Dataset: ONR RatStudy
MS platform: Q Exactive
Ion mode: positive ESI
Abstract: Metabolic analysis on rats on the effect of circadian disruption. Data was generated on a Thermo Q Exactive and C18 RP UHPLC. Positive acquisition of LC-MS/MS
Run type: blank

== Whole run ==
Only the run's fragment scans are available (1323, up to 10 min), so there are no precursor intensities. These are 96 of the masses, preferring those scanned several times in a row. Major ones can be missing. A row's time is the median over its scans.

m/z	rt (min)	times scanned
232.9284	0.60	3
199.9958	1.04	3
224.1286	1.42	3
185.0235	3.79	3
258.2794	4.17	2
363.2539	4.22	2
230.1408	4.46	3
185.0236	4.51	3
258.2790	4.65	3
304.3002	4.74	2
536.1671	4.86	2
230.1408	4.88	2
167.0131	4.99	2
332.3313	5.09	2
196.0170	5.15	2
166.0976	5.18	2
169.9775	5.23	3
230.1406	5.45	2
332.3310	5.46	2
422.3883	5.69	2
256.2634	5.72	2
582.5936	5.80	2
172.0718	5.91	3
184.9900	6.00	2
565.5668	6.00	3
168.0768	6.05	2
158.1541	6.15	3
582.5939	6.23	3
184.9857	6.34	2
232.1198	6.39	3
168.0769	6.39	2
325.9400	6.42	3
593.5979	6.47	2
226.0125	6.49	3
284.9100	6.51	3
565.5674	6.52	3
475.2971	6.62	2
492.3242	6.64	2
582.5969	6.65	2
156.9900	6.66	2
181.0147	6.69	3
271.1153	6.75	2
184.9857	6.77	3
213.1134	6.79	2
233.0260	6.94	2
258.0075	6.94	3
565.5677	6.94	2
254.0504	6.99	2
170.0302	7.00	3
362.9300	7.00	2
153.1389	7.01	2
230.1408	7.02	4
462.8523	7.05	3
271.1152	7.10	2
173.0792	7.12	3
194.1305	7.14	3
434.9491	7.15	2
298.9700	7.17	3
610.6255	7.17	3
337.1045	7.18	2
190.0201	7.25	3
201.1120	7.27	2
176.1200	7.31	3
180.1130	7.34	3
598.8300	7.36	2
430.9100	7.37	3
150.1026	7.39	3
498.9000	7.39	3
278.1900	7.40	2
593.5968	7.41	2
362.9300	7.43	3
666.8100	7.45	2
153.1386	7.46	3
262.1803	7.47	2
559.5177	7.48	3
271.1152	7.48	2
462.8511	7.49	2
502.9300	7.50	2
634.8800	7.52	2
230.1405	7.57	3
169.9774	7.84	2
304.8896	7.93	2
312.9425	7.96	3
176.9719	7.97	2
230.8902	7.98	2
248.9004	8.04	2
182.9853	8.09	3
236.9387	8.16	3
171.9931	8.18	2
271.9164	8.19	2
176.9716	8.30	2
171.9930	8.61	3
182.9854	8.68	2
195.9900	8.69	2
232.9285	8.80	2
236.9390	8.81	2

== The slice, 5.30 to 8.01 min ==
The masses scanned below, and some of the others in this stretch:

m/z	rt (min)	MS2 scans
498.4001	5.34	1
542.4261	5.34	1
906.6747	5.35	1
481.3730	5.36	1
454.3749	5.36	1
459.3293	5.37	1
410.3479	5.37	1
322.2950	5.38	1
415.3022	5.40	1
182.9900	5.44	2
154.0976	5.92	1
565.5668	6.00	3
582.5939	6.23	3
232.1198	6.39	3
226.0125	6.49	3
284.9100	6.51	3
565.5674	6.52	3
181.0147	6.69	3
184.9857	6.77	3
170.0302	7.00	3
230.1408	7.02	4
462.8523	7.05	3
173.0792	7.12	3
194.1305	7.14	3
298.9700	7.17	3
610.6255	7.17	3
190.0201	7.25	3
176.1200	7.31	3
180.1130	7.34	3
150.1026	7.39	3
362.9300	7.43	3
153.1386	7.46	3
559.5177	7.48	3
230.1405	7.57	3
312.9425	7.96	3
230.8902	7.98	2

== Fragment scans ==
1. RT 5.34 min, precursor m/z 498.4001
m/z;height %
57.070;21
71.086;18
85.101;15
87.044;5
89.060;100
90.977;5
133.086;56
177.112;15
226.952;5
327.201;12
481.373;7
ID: [M+NH4]+ of C25H52O8; a weak lead is CCCCCCCCCCCOCCOCCOCCOCCOCCOCCOCCO or something close to it. Class: Organooxygen compounds.

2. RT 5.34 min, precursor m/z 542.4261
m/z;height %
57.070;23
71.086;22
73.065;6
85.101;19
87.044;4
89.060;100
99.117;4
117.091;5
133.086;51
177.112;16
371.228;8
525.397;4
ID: Peaks explained: 133.086 C6H13O3+, 89.060 C4H9O2+, 71.086 C5H11+, 57.070 C4H9+. [M+NH4]+ of C27H56O9; a weak lead is CCCCCCCCCCCOCCOCCOCCOCCOCCOCCOCCOCCO or something close to it. Class: Organooxygen compounds.

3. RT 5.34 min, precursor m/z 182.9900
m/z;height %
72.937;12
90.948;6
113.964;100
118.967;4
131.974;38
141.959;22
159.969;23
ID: Reads as inorganic or metal-containing ion.

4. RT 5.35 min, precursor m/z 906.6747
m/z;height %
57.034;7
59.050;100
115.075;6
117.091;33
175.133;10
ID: Fragment formulas: 117.091 C6H13O2+, 59.050 C3H7O+. Likely CC(O)COC(C)COC(C)COC(C)COC(C)COC(C)COC(C)COC(C)COC(C)COC(C)COC(C)COC(C)COC(C)COC(C)COC(C)CO (C45H92O16, [M+NH4]+).
Chance of each structure for C45H92O16 [M+NH4]+:
  CC(O)COC(C)COC(C)COC(C)COC(C)COC(C)COC(C)COC(C)COC(C)COC(C)COC(C)COC(C)COC(C)COC(C)COC(C)CO 78%
  none of these 22%

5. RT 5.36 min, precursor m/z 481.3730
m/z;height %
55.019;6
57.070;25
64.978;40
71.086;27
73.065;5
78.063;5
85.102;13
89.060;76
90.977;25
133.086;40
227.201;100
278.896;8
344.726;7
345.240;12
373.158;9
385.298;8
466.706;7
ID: Appears at about the same time as scan 1, and the two masses fit one molecule, C25H52O8, as [M+NH4]+ there and [M+H]+ here. That would make the ion C25H53O8+.
Chance of each structure for C25H52O8 [M+H]+:
  CCCCCCCCCCCOCCOCCOCCOCCOCCOCCOCCO 27%
  none of these 73%

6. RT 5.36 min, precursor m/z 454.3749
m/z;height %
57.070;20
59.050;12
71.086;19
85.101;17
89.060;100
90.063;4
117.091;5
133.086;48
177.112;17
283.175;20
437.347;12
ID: [M+NH4]+ of C23H48O7; a weak lead is CCCCCCCCCCCOCCOCCOCCOCCOCCOCCO or something close to it. Class: Organooxygen compounds.

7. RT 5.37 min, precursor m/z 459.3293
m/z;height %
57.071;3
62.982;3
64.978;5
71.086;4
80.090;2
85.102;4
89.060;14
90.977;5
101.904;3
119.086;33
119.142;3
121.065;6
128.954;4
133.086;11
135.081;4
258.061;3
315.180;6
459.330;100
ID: Elutes with scan 6, and together they fit one molecule, C23H48O7, as [M+NH4]+ there and [M+Na]+ here. [M+Na]+ of C23H48O7; a weak lead is CCCCCCCCCCCOCCOCCOCCOCCOCCOCCO or something close to it. Class: Organooxygen compounds. This ion alone may not settle the call.

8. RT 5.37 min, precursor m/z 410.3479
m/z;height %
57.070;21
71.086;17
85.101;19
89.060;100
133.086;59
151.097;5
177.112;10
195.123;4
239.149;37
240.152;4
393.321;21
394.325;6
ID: [M+NH4]+ of C21H44O6; a weak lead is 2-[2-[2-[2-(2-undecoxyethoxy)ethoxy]ethoxy]ethoxy]ethanol, CCCCCCCCCCCOCCOCCOCCOCCOCCO or something close to it. Class: Organooxygen compounds.

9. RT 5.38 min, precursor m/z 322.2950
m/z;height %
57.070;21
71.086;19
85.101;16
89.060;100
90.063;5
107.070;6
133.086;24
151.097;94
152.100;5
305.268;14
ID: Fragment formulas: 151.097 C6H15O4+, 71.086 C5H11+, 57.070 C4H9+. Likely 2-[2-(2-undecoxyethoxy)ethoxy]ethanol, CCCCCCCCCCCOCCOCCOCCO or a close isomer (C17H36O4, [M+NH4]+).

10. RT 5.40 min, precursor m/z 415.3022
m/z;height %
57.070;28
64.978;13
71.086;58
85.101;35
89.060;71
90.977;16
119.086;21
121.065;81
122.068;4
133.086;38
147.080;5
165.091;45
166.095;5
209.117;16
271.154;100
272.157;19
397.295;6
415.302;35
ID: Appears at about the same time as scan 8, and the two masses fit one molecule, C21H44O6, as [M+NH4]+ there and [M+Na]+ here. Without that clue: Small ions: 119.086 C9H11+, 89.060 C4H9O2+, 85.101 C6H13+, 71.086 C5H11+, 57.070 C4H9+. Commonly read as 89.060 (polyethylene glycol unit), though other structures fit.

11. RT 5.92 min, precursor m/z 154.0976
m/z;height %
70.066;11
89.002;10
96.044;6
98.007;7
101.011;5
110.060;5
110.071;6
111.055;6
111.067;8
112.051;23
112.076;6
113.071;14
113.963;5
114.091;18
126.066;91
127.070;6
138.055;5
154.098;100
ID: Peaks explained: 126.066 C5H8N3O+, 114.091 C6H12NO+, 113.071 C5H9N2O+, 112.051 C4H6N3O+. Likely formula C7H11N3O ([M+H]+, ion C7H12N3O+).
Chance of each structure for C7H11N3O [M+H]+:
  N-Acetylhistamine, CC(=O)NCCc1c[nH]cn1 22%
  none of these 78%

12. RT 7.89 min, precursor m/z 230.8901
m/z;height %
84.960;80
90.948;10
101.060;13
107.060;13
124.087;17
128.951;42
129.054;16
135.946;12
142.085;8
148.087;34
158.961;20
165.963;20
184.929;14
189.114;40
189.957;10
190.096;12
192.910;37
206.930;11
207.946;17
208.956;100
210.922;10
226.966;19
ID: Reads as inorganic or metal-containing ion.

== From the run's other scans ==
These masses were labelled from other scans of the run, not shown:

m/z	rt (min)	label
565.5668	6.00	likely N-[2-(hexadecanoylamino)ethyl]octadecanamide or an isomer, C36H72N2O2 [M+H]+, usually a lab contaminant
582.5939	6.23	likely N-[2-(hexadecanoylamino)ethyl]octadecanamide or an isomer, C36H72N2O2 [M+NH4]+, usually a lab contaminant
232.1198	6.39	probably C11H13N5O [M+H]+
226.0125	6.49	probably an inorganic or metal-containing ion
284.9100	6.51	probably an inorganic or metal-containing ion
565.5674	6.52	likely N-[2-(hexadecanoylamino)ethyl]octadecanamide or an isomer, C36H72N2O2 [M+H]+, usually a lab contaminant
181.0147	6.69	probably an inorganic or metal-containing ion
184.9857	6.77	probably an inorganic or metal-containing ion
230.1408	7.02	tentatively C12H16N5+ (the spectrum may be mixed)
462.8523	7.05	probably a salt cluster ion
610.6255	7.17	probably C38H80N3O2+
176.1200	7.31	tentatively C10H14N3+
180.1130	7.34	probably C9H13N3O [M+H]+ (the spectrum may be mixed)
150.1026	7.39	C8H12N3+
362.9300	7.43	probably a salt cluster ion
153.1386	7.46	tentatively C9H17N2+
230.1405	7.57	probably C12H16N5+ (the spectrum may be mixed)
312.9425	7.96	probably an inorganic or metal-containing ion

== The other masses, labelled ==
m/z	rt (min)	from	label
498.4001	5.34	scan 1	tentatively CCCCCCCCCCCOCCOCCOCCOCCOCCOCCOCCO or an isomer, C25H52O8 [M+NH4]+, usually a lab contaminant
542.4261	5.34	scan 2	tentatively CCCCCCCCCCCOCCOCCOCCOCCOCCOCCOCCOCCO or an isomer, C27H56O9 [M+NH4]+, usually a lab contaminant
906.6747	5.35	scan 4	likely CC(O)COC(C)COC(C)COC(C)COC(C)COC(C)COC(C)COC(C)COC(C)COC(C)COC(C)COC(C)COC(C)COC(C)COC(C)CO, C45H92O16 [M+NH4]+, usually a lab contaminant
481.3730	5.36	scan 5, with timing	probably [M+H]+ of the molecule that gives 498.4001 (tentatively CCCCCCCCCCCOCCOCCOCCOCCOCCOCCOCCO or an isomer), usually a lab contaminant
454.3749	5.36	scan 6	tentatively CCCCCCCCCCCOCCOCCOCCOCCOCCOCCO or an isomer, C23H48O7 [M+NH4]+, usually a lab contaminant
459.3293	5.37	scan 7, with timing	probably [M+Na]+ of the molecule that gives 454.3749 (tentatively CCCCCCCCCCCOCCOCCOCCOCCOCCOCCO or an isomer), usually a lab contaminant
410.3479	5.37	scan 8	tentatively 2-[2-[2-[2-(2-undecoxyethoxy)ethoxy]ethoxy]ethoxy]ethanol or an isomer, C21H44O6 [M+NH4]+, usually a lab contaminant
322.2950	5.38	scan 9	likely 2-[2-(2-undecoxyethoxy)ethoxy]ethanol or an isomer, C17H36O4 [M+NH4]+, usually a lab contaminant
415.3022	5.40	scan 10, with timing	probably [M+Na]+ of the molecule that gives 410.3479 (C21H44O6), usually a lab contaminant
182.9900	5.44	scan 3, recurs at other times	probably an inorganic or metal-containing ion (perhaps background, or a peak's tail)
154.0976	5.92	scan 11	probably C7H11N3O [M+H]+
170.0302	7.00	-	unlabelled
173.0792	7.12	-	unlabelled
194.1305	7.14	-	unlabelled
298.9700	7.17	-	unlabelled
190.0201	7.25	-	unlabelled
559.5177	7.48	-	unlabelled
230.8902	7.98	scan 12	probably an inorganic or metal-containing ion

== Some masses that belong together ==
- At 5.34 min, 2 masses probably come from one molecule, tentatively CCCCCCCCCCCOCCOCCOCCOCCOCCOCCOCCO or an isomer (C25H52O8), usually a lab contaminant: 498.4001 [M+NH4]+ and 481.3730 [M+H]+.
- At 5.36 min, 2 masses probably come from one molecule, tentatively CCCCCCCCCCCOCCOCCOCCOCCOCCOCCO or an isomer (C23H48O7), usually a lab contaminant: 454.3749 [M+NH4]+ and 459.3293 [M+Na]+.
- At 5.37 min, 2 masses probably come from one molecule, tentatively 2-[2-[2-[2-(2-undecoxyethoxy)ethoxy]ethoxy]ethoxy]ethanol or an isomer (C21H44O6), usually a lab contaminant: 410.3479 [M+NH4]+ and 415.3022 [M+Na]+.